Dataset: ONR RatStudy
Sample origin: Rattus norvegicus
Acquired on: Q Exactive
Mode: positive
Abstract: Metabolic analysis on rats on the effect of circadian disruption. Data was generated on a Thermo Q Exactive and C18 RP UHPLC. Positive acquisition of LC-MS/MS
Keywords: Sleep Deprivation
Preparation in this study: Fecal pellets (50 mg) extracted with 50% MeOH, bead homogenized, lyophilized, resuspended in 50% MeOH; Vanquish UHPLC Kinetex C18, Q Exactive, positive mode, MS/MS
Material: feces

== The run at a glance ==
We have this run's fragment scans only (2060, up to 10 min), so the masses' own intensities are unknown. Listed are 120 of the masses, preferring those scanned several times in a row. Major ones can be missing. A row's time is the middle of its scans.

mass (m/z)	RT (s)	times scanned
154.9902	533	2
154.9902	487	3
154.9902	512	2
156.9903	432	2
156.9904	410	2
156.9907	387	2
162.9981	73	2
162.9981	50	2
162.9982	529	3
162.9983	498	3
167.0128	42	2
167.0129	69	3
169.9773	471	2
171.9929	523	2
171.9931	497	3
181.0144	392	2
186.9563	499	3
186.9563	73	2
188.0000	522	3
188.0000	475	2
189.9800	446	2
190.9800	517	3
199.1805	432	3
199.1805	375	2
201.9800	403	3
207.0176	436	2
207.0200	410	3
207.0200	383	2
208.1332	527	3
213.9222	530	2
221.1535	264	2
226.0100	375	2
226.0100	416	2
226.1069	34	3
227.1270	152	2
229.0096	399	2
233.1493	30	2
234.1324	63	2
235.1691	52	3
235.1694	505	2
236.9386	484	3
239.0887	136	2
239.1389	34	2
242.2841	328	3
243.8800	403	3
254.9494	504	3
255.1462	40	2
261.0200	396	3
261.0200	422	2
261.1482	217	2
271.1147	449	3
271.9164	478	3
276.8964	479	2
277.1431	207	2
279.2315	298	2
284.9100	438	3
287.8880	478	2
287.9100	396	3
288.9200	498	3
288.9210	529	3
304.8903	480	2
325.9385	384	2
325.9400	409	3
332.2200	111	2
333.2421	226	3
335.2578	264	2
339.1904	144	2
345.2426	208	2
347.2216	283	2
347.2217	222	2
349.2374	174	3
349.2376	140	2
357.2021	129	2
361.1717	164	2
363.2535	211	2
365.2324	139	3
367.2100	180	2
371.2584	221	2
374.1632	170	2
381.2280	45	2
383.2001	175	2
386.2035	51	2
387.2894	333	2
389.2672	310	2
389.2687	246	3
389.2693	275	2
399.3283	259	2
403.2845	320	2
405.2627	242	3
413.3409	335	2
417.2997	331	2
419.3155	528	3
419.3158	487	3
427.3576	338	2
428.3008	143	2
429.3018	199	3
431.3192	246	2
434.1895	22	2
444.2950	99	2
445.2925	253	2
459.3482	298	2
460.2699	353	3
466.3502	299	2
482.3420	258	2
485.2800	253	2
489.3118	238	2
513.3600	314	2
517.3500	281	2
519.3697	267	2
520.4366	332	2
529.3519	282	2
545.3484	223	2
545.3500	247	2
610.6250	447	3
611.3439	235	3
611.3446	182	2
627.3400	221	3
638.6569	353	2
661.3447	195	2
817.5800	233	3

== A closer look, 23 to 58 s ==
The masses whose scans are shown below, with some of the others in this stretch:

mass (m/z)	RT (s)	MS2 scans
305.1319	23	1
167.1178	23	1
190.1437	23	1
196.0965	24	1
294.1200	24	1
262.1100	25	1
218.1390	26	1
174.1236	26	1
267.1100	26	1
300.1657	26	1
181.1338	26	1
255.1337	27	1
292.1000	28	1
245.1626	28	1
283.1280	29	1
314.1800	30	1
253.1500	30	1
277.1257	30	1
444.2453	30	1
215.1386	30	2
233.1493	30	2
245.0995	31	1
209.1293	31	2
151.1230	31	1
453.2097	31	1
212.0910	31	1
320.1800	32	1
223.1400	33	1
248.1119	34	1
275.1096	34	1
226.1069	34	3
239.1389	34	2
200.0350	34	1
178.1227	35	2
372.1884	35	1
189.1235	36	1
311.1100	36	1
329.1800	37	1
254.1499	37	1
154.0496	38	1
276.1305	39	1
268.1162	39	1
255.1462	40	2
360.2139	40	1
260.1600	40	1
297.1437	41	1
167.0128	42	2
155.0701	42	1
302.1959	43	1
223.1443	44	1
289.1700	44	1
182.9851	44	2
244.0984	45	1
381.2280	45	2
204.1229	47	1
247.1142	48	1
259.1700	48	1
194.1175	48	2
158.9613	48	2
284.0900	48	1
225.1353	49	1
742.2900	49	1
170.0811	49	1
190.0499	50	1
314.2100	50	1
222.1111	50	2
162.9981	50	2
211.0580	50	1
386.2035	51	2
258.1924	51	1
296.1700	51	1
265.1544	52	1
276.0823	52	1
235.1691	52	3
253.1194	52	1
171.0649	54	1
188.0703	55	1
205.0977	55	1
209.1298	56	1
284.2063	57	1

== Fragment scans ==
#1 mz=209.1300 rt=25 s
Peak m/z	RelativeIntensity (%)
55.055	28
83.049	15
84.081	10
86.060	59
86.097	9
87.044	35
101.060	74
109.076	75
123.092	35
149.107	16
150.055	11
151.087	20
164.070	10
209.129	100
Ion formula C11H17N2O2+; adduct and structure open. Confidence 0.97.
Peak assignments: m/z 55.055 C4H7+; m/z 83.049 C5H7O+; m/z 84.081 C5H10N+; m/z 86.060 C4H8NO+; m/z 86.097 C5H12N+; m/z 87.044 C4H7O2+; m/z 101.060 C5H9O2+; m/z 109.076 C6H9N2+; m/z 123.092 C7H11N2+ (loss of C4H6O2); m/z 149.107 C9H13N2+ (loss of C2H4O2); m/z 150.055 C8H8NO2+ (loss of C3H9N); m/z 151.087 C8H11N2O+ (loss of C3H6O); m/z 164.070 C9H10NO2+ (loss of C2H7N); m/z 209.129 C11H17N2O2+ precursor

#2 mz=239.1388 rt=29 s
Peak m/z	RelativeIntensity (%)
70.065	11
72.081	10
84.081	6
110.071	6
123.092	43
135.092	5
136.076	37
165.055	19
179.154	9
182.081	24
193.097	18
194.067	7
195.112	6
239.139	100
Ion formula C12H19N2O3+; adduct and structure open. Confidence 0.94.
Peak assignments: m/z 70.065 C4H8N+; m/z 72.081 C4H10N+; m/z 84.081 C5H10N+; m/z 123.092 C7H11N2+; m/z 135.092 C8H11N2+; m/z 136.076 C8H10NO+; m/z 165.055 C9H9O3+ (loss of C3H10N2); m/z 182.081 C9H12NO3+ (loss of C3H7N); m/z 193.097 C10H13N2O2+ (loss of C2H6O); m/z 195.112 C10H15N2O2+ (loss of C2H4O); m/z 239.139 C12H19N2O3+ precursor

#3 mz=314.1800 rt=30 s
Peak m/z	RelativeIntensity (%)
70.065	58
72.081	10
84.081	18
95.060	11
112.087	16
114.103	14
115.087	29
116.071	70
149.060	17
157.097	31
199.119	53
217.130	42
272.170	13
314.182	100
Likely formula C13H23N5O4 ([M+H]+, ion C13H24N5O4+). Confidence 0.99.
Possible structures for C13H23N5O4 [M+H]+ (probability): CC(=O)NC(CCCNC(=N)N)C(=O)N1CCCC1C(=O)O (in silico), p=0.15; other, p=0.85
Peak assignments: m/z 70.065 C4H8N+; m/z 72.081 C4H10N+; m/z 84.081 C5H10N+; m/z 95.060 C5H7N2+; m/z 112.087 C5H10N3+; m/z 114.103 C5H12N3+; m/z 115.087 C5H11N2O+; m/z 116.071 C5H10NO2+; m/z 149.060 C9H9O2+; m/z 157.097 C7H13N2O2+; m/z 199.119 C8H15N4O2+; m/z 217.130 C8H17N4O3+ (loss of C5H7NO); m/z 272.170 C11H22N5O3+ (loss of C2H2O); m/z 314.182 C13H24N5O4+ precursor

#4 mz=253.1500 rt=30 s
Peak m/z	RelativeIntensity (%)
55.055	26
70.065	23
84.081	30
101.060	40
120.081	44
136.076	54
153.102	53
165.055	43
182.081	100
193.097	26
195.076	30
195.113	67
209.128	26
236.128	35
Low-mass fragments fit 120.081 C8H10N+, 84.081 C5H10N+, 70.065 C4H8N+. Commonly read as 120.081 (phenylalanine immonium), 84.081 (lysine or pipecolate immonium), 70.065 (proline immonium), though other structures fit. No formula scored well. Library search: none.

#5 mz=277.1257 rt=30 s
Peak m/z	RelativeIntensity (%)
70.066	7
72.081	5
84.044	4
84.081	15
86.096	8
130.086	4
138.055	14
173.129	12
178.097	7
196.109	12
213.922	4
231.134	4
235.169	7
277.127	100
Best ion formula, uncertain: C11H18N4NaO3+. This ion alone may not settle the call. Confidence 0.51.
Peak assignments: m/z 70.066 C4H8N+; m/z 72.081 C4H10N+; m/z 84.044 C4H6NO+; m/z 84.081 C5H10N+; m/z 86.096 C5H12N+; m/z 130.086 C6H12NO2+; m/z 138.055 C7H8NO2+; m/z 173.129 C8H17N2O2+; m/z 178.097 C9H12N3O+ (loss of C2H6NNaO2); m/z 196.109 C9H14N3O2+ (loss of C2H4NNaO); m/z 277.127 C11H18N4NaO3+ precursor

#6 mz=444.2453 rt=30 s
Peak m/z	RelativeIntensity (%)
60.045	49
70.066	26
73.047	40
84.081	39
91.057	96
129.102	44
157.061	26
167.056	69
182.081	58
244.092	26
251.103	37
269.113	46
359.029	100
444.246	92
Low-mass fragments fit 157.061 C6H9N2O3+, 84.081 C5H10N+, 70.066 C4H8N+, 60.045 C2H6NO+. Commonly read as 84.081 (lysine or pipecolate immonium), 70.066 (proline immonium), though other structures fit. No formula scored well. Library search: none.

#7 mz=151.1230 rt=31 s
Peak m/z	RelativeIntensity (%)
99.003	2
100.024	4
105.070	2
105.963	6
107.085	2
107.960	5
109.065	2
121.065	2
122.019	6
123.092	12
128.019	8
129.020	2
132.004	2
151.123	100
Ion formula C9H15N2+; adduct and structure open.

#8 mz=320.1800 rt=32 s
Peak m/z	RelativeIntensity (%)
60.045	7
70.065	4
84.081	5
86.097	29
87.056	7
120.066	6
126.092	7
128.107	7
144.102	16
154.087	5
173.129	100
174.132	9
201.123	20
Likely formula C13H25N3O6 ([M+H]+, ion C13H26N3O6+). Confidence 0.98.
Peak assignments: m/z 60.045 C2H6NO+; m/z 70.065 C4H8N+; m/z 84.081 C5H10N+; m/z 86.097 C5H12N+; m/z 87.056 C3H7N2O+; m/z 120.066 C4H10NO3+; m/z 126.092 C7H12NO+; m/z 128.107 C7H14NO+; m/z 144.102 C7H14NO2+; m/z 154.087 C8H12NO2+; m/z 173.129 C8H17N2O2+; m/z 201.123 C9H17N2O3+

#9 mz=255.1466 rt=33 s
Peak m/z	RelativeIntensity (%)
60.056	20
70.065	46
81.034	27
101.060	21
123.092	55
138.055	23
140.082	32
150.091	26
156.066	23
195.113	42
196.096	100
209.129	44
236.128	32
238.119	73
Likely formula C11H18N4O3 ([M+H]+, ion C11H19N4O3+). Confidence 0.75.
Peak assignments: m/z 70.065 C4H8N+; m/z 81.034 C5H5O+; m/z 101.060 C5H9O2+; m/z 123.092 C7H11N2+; m/z 138.055 C7H8NO2+; m/z 140.082 C6H10N3O+; m/z 150.091 C9H12NO+; m/z 156.066 C7H10NO3+ (loss of C4H9N3); m/z 195.113 C10H15N2O2+ (loss of CH4N2O); m/z 196.096 C10H14NO3+ (loss of CH5N3); m/z 236.128 C11H16N4O2+•; m/z 238.119 C11H16N3O3+ (loss of NH3)

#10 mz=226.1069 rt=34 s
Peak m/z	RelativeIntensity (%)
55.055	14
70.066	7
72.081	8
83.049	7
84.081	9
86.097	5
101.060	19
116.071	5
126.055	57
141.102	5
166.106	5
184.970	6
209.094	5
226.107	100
Likely formula C11H15NO4 ([M+H]+, ion C11H16NO4+). Confidence 0.84.
Possible structures for C11H15NO4 [M+H]+ (probability): 5-(3-hydroxy-2-methyl-4-oxo-1-pyridinyl)pentanoic acid, Cc1c(O)c(=O)ccn1CCCCC(=O)O, p=0.09; Cc1cc(O)cc(=O)n1CCCCC(=O)O (in silico), p=0.05; other, p=0.86
Peak assignments: m/z 55.055 C4H7+; m/z 70.066 C4H8N+; m/z 72.081 C4H10N+; m/z 83.049 C5H7O+; m/z 84.081 C5H10N+; m/z 86.097 C5H12N+; m/z 101.060 C5H9O2+; m/z 116.071 C5H10NO2+; m/z 126.055 C6H8NO2+; m/z 226.107 C11H16NO4+ precursor

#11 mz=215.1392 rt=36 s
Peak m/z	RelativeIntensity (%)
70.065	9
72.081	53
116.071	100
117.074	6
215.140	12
Putatively Valylproline (C10H18N2O3, [M+H]+): CC(C)C(N)C(=O)N1CCCC1C(=O)O Regioisomers cannot be ruled out by MS2.
Peak assignments: m/z 70.065 C4H8N+ pyrrolinium (proline/pyrrolidine immonium); m/z 72.081 C4H10N+ valine immonium; m/z 116.071 C5H10NO2+ (loss of C5H9NO); m/z 215.140 C10H19N2O3+ precursor

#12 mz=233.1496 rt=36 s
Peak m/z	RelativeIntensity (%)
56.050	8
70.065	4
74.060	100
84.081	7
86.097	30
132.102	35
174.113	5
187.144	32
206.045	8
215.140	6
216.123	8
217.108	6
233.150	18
Likely formula C10H20N2O4 ([M+H]+, ion C10H21N2O4+). Confidence 0.95. Likely class: Carboxylic acids and derivatives.
Peak assignments: m/z 56.050 C3H6N+; m/z 70.065 C4H8N+; m/z 74.060 C3H8NO+; m/z 84.081 C5H10N+; m/z 86.097 C5H12N+; m/z 132.102 C6H14NO2+; m/z 174.113 C8H16NO3+ (loss of C2H5NO); m/z 187.144 C9H19N2O2+ (loss of CH2O2); m/z 215.140 C10H19N2O3+ (loss of H2O); m/z 216.123 C10H18NO4+ (loss of NH3); m/z 233.150 C10H21N2O4+ precursor

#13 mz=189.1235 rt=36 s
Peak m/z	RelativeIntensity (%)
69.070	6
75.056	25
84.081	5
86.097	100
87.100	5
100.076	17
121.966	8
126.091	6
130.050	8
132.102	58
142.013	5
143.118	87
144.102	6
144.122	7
Likely formula C8H16N2O3 ([M+H]+, ion C8H17N2O3+). Confidence 0.92.
Possible structures for C8H16N2O3 [M+H]+ (probability): Gly-Ile, CCC(C)C(NC(=O)CN)C(=O)O, p=0.15; Gly-Leu, CC(C)CC(NC(=O)CN)C(=O)O, p=0.12; other, p=0.73
Peak assignments: m/z 69.070 C5H9+; m/z 75.056 C2H7N2O+; m/z 84.081 C5H10N+; m/z 86.097 C5H12N+; m/z 100.076 C5H10NO+ (loss of C3H7NO2); m/z 126.091 C7H12NO+ (loss of CH5NO2); m/z 130.050 C5H8NO3+ (loss of C3H9N); m/z 132.102 C6H14NO2+ (loss of C2H3NO); m/z 143.118 C7H15N2O+ (loss of CH2O2); m/z 144.102 C7H14NO2+ (loss of CH3NO)

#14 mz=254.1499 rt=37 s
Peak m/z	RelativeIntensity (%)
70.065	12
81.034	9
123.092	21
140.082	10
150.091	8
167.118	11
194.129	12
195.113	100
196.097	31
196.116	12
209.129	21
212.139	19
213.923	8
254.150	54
Likely formula C12H19N3O3 ([M+H]+, ion C12H20N3O3+). Confidence 0.76.
Possible structures for C12H19N3O3 [M+H]+ (probability): CC(=O)NCCCC1NC(=O)C2CCCN2C1=O (in silico), p=0.19; other, p=0.81
Peak assignments: m/z 70.065 C4H8N+; m/z 81.034 C5H5O+; m/z 123.092 C7H11N2+; m/z 140.082 C6H10N3O+; m/z 150.091 C9H12NO+; m/z 167.118 C9H15N2O+ (loss of C3H5NO2); m/z 194.129 C10H16N3O+ (loss of C2H4O2); m/z 195.113 C10H15N2O2+ (loss of C2H5NO); m/z 196.097 C10H14NO3+ (loss of C2H6N2); m/z 209.129 C11H17N2O2+ (loss of CH3NO); m/z 212.139 C10H18N3O2+ (loss of C2H2O); m/z 254.150 C12H20N3O3+ precursor

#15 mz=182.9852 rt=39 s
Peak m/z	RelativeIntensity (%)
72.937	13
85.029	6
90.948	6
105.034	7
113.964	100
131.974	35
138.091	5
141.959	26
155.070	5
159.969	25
Reads as inorganic or metal-containing ion. Confidence 0.80.

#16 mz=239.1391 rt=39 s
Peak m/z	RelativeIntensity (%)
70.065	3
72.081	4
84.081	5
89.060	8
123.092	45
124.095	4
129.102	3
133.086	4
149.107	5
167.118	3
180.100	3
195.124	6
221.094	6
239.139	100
Likely formula C12H18N2O3 ([M+H]+, ion C12H19N2O3+). Confidence 0.71.
Peak assignments: m/z 70.065 C4H8N+; m/z 72.081 C4H10N+; m/z 84.081 C5H10N+; m/z 123.092 C7H11N2+; m/z 129.102 C6H13N2O+; m/z 149.107 C9H13N2+ (loss of C3H6O3); m/z 167.118 C9H15N2O+ (loss of C3H4O2); m/z 239.139 C12H19N2O3+ precursor

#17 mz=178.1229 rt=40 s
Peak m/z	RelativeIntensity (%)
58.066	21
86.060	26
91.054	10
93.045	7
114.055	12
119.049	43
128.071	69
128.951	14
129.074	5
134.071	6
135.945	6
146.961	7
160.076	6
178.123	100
Best ion formula, uncertain: C11H16NO+.

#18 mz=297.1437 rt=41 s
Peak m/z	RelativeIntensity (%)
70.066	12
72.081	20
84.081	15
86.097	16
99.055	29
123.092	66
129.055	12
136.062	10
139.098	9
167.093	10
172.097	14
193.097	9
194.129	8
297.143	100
Ion C14H21N2O5+; neutral C14H20N2O5, RDBE 6; structure open.
Peak assignments: m/z 70.066 C4H8N+; m/z 72.081 C4H10N+; m/z 84.081 C5H10N+; m/z 86.097 C5H12N+; m/z 99.055 C4H7N2O+; m/z 123.092 C7H11N2+; m/z 129.055 C6H9O3+; m/z 136.062 C7H8N2O+•; m/z 167.093 C9H13NO2+•; m/z 172.097 C8H14NO3+; m/z 193.097 C10H13N2O2+; m/z 194.129 C12H18O2+•; m/z 297.143 C14H21N2O5+ precursor

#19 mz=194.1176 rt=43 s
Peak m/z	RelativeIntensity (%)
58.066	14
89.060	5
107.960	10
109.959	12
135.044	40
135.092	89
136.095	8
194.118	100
Best ion formula, uncertain: C11H16NO2+.

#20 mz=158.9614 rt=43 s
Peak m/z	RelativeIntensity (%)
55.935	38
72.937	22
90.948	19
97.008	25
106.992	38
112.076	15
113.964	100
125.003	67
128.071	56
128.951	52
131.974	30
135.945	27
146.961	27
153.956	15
Reads as salt cluster ion. Confidence 0.80.

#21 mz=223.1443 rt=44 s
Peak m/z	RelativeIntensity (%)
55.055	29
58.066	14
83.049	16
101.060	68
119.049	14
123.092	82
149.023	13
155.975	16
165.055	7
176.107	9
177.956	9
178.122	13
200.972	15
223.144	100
Ion formula C12H19N2O2+; adduct and structure open. Confidence 0.97.
Peak assignments: m/z 55.055 C4H7+; m/z 58.066 C3H8N+; m/z 83.049 C5H7O+; m/z 101.060 C5H9O2+; m/z 119.049 C8H7O+; m/z 123.092 C7H11N2+; m/z 176.107 C11H14NO+ (loss of CH5NO); m/z 178.122 C11H16NO+ (loss of CH3NO); m/z 223.144 C12H19N2O2+ precursor

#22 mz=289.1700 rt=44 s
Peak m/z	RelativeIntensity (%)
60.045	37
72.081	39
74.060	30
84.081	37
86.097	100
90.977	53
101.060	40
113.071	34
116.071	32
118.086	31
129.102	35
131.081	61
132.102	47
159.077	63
Low-mass fragments fit 131.081 C5H11N2O2+, 118.086 C5H12NO2+, 116.071 C5H10NO2+, 113.071 C5H9N2O+, 86.097 C5H12N+, 84.081 C5H10N+, 74.060 C3H8NO+, 72.081 C4H10N+, 60.045 C2H6NO+. Commonly read as 86.097 (leucine or isoleucine immonium), 84.081 (lysine or pipecolate immonium), though other structures fit. No formula scored well. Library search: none.

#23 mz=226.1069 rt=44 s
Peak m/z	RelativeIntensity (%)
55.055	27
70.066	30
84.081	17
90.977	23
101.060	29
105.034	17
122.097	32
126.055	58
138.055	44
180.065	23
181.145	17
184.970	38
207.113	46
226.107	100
Best ion formula, uncertain: C11H16NO4+. Confidence 0.56.
Peak assignments: m/z 55.055 C4H7+; m/z 70.066 C4H8N+; m/z 84.081 C5H10N+; m/z 101.060 C5H9O2+; m/z 105.034 C7H5O+; m/z 122.097 C8H12N+; m/z 126.055 C6H8NO2+; m/z 138.055 C7H8NO2+ (loss of C4H8O2); m/z 180.065 C9H10NO3+ (loss of C2H6O); m/z 226.107 C11H16NO4+ precursor

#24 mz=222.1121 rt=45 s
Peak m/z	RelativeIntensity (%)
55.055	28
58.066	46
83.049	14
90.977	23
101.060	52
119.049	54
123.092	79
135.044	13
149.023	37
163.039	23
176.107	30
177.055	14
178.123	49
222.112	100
Likely formula C12H15NO3 ([M+H]+, ion C12H16NO3+). Confidence 0.90.
Peak assignments: m/z 55.055 C4H7+; m/z 58.066 C3H8N+; m/z 83.049 C5H7O+; m/z 101.060 C5H9O2+; m/z 119.049 C8H7O+; m/z 135.044 C8H7O2+ (loss of C4H9NO); m/z 149.023 C8H5O3+ (loss of C4H11N); m/z 163.039 C9H7O3+ (loss of C3H9N); m/z 176.107 C11H14NO+ (loss of CH2O2); m/z 177.055 C10H9O3+ (loss of C2H7N); m/z 178.123 C11H16NO+ (loss of CO2); m/z 222.112 C12H16NO3+ precursor

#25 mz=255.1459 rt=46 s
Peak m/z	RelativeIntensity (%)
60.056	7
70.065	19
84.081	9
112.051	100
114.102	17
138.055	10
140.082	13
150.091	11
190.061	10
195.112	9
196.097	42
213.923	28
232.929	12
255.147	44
Low-mass fragments fit 84.081 C5H10N+, 70.065 C4H8N+. Commonly read as 70.065 (proline immonium), though other structures fit. No formula scored well. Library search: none.

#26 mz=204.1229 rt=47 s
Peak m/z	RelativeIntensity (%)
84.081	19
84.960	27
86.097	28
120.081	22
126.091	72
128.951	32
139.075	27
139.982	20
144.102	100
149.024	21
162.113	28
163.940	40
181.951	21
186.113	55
Ion formula C9H18NO4+; adduct and structure open. Confidence 1.00.
Peak assignments: m/z 84.081 C5H10N+; m/z 86.097 C5H12N+; m/z 120.081 C8H10N+; m/z 126.091 C7H12NO+ (loss of C2H6O3); m/z 139.075 C8H11O2+; m/z 144.102 C7H14NO2+ (loss of C2H4O2); m/z 162.113 C7H16NO3+ (loss of C2H2O); m/z 186.113 C9H16NO3+ (loss of H2O)

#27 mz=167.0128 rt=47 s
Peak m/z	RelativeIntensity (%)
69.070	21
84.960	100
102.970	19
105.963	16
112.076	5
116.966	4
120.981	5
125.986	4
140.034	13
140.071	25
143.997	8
Reads as inorganic or metal-containing ion. A better scan would help confirm this. Confidence 0.78.

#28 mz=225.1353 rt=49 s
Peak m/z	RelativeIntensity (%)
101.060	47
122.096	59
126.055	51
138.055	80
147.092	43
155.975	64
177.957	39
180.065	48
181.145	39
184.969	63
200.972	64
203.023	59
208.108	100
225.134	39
Best ion formula, uncertain: C10H17N4O2+. A better scan would help confirm this. Confidence 0.82.
Peak assignments: m/z 101.060 C5H9O2+; m/z 122.096 C8H12N+; m/z 126.055 C6H8NO2+ (loss of C4H9N3); m/z 138.055 C7H8NO2+ (loss of C3H9N3); m/z 147.092 C9H11N2+ (loss of CH6N2O2); m/z 181.145 C9H17N4+ (loss of CO2); m/z 208.108 C10H14N3O2+ (loss of NH3); m/z 225.134 C10H17N4O2+ precursor

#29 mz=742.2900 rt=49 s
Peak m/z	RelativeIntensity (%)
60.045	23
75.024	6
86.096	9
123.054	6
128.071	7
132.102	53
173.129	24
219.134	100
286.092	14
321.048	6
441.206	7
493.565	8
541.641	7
Low-mass fragments fit 86.096 C5H12N+, 60.045 C2H6NO+. No formula scored well. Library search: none.

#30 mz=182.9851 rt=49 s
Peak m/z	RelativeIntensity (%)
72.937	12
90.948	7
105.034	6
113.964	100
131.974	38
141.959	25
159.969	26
Reads as inorganic or metal-containing ion. Confidence 0.80.

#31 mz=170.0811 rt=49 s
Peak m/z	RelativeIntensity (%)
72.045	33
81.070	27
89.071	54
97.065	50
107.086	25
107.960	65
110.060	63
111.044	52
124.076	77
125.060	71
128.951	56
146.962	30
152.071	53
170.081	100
Ion formula C8H12NO3+; adduct and structure open. Confidence 0.99.
Peak assignments: m/z 72.045 C3H6NO+ (loss of C5H6O2); m/z 81.070 C6H9+ (loss of C2H3NO3); m/z 97.065 C6H9O+ (loss of C2H3NO2); m/z 110.060 C6H8NO+ (loss of C2H4O2); m/z 111.044 C6H7O2+ (loss of C2H5NO); m/z 124.076 C7H10NO+ (loss of CH2O2); m/z 125.060 C7H9O2+ (loss of CH3NO); m/z 152.071 C8H10NO2+ (loss of H2O); m/z 170.081 C8H12NO3+ precursor

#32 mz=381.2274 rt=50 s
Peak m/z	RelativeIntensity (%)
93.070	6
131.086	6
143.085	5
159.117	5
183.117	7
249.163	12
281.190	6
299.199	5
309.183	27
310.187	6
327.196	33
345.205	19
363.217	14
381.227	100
Precursor ion composition C21H33O6+; no structure assigned.
Peak assignments: m/z 93.070 C7H9+; m/z 131.086 C10H11+; m/z 143.085 C11H11+; m/z 159.117 C12H15+; m/z 183.117 C14H15+; m/z 249.163 C19H21+; m/z 281.190 C20H25O+; m/z 299.199 C20H27O2+; m/z 309.183 C21H25O2+; m/z 327.196 C21H27O3+ (loss of 3 H2O); m/z 345.205 C21H29O4+ (loss of 2 H2O); m/z 363.217 C21H31O5+ (loss of H2O); m/z 381.227 C21H33O6+ precursor

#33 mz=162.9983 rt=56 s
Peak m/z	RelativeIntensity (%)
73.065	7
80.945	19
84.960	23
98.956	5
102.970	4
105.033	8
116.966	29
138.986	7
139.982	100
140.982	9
Reads as inorganic or metal-containing ion. Confidence 0.80.

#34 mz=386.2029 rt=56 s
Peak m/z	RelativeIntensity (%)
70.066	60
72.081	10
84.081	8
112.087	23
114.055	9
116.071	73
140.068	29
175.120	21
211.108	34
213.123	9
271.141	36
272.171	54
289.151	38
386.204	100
Best ion formula, uncertain: C16H28N5O6+. Confidence 0.71.
Peak assignments: m/z 70.066 C4H8N+; m/z 72.081 C4H10N+; m/z 84.081 C5H10N+; m/z 112.087 C5H10N3+; m/z 114.055 C5H8NO2+; m/z 116.071 C5H10NO2+; m/z 140.068 C5H8N4O+•; m/z 175.120 C6H15N4O2+; m/z 211.108 C10H15N2O3+; m/z 213.123 C10H17N2O3+; m/z 271.141 C11H19N4O4+; m/z 272.171 C11H22N5O3+; m/z 289.151 C11H21N4O5+ (loss of C5H7NO); m/z 386.204 C16H28N5O6+ precursor

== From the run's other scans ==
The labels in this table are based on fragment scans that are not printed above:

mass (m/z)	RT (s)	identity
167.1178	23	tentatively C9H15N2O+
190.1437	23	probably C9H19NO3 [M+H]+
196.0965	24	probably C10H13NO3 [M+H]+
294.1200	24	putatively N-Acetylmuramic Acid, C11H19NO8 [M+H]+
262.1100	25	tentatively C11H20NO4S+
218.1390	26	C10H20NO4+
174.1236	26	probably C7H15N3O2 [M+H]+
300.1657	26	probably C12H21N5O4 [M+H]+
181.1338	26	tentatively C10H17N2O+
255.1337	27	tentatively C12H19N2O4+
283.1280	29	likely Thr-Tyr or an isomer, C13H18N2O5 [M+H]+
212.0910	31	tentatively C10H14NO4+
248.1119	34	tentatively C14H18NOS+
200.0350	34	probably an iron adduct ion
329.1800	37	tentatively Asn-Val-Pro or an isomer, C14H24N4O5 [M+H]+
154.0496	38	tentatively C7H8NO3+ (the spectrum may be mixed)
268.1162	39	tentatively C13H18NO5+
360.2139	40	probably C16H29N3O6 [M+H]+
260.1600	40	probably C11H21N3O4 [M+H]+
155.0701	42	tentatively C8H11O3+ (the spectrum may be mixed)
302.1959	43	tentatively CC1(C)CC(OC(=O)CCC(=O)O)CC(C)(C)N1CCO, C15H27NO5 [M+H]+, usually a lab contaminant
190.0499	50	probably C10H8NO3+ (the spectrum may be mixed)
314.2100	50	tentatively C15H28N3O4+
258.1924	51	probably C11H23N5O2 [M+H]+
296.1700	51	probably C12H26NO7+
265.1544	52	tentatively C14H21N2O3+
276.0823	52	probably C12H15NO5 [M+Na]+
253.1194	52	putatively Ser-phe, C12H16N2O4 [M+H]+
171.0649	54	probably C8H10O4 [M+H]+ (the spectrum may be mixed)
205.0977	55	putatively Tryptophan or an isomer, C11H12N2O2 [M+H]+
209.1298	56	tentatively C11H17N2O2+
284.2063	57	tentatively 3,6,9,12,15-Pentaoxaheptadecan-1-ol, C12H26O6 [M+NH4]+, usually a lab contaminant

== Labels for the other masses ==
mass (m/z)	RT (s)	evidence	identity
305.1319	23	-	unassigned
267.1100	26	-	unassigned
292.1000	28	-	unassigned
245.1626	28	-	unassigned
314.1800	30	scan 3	probably C13H23N5O4 [M+H]+
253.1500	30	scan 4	unassigned
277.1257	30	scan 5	tentatively C11H18N4NaO3+
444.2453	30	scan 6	unassigned
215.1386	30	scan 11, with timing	putatively Valylproline, C10H18N2O3 [M+H]+, though it may just be [M+H-H2O]+ of the molecule that gives 233.1493 (C10H20N2O4)
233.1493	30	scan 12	probably C10H20N2O4 [M+H]+
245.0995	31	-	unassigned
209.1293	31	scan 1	C11H17N2O2+
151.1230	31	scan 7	probably C9H15N2+
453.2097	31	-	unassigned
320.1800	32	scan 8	probably C13H25N3O6 [M+H]+
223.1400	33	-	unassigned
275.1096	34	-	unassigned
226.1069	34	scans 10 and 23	probably C11H15NO4 [M+H]+
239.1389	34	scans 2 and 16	probably C12H18N2O3 [M+H]+
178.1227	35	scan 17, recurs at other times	tentatively C11H16NO+ (perhaps background, or a peak's tail)
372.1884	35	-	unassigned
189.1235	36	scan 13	probably C8H16N2O3 [M+H]+
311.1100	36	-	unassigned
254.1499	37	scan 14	probably C12H19N3O3 [M+H]+
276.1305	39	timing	probably [M+Na]+ of the molecule that gives 254.1499 (C12H19N3O3)
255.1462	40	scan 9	probably C11H18N4O3 [M+H]+
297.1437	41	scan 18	C14H21N2O5+
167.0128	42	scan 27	probably an inorganic or metal-containing ion
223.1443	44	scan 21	C12H19N2O2+
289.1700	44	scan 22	unassigned
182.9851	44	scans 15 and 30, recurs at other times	probably an inorganic or metal-containing ion (perhaps background, or a peak's tail)
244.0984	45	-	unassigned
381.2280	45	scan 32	C21H33O6+
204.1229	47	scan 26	C9H18NO4+
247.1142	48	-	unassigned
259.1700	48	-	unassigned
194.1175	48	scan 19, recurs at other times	tentatively C11H16NO2+ (perhaps background, or a peak's tail)
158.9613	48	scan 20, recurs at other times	probably a salt cluster ion (perhaps background, or a peak's tail)
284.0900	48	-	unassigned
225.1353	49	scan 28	tentatively C10H17N4O2+
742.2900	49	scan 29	unassigned
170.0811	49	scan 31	C8H12NO3+
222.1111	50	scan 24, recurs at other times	probably C12H15NO3 [M+H]+ (perhaps background, or a peak's tail)
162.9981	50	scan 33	probably an inorganic or metal-containing ion
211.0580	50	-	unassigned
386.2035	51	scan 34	tentatively C16H28N5O6+
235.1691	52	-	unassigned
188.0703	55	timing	probably [M+H-NH3]+ of the molecule that gives 205.0977 (putatively Tryptophan or an isomer)

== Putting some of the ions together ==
- At 37 s, 2 masses probably come from one molecule, C12H19N3O3: 254.1499 [M+H]+ and 276.1305 [M+Na]+.
- At 55 s, 2 masses probably come from one molecule, putatively Tryptophan or an isomer (C11H12N2O2): 205.0977 [M+H]+ and 188.0703 [M+H-NH3]+.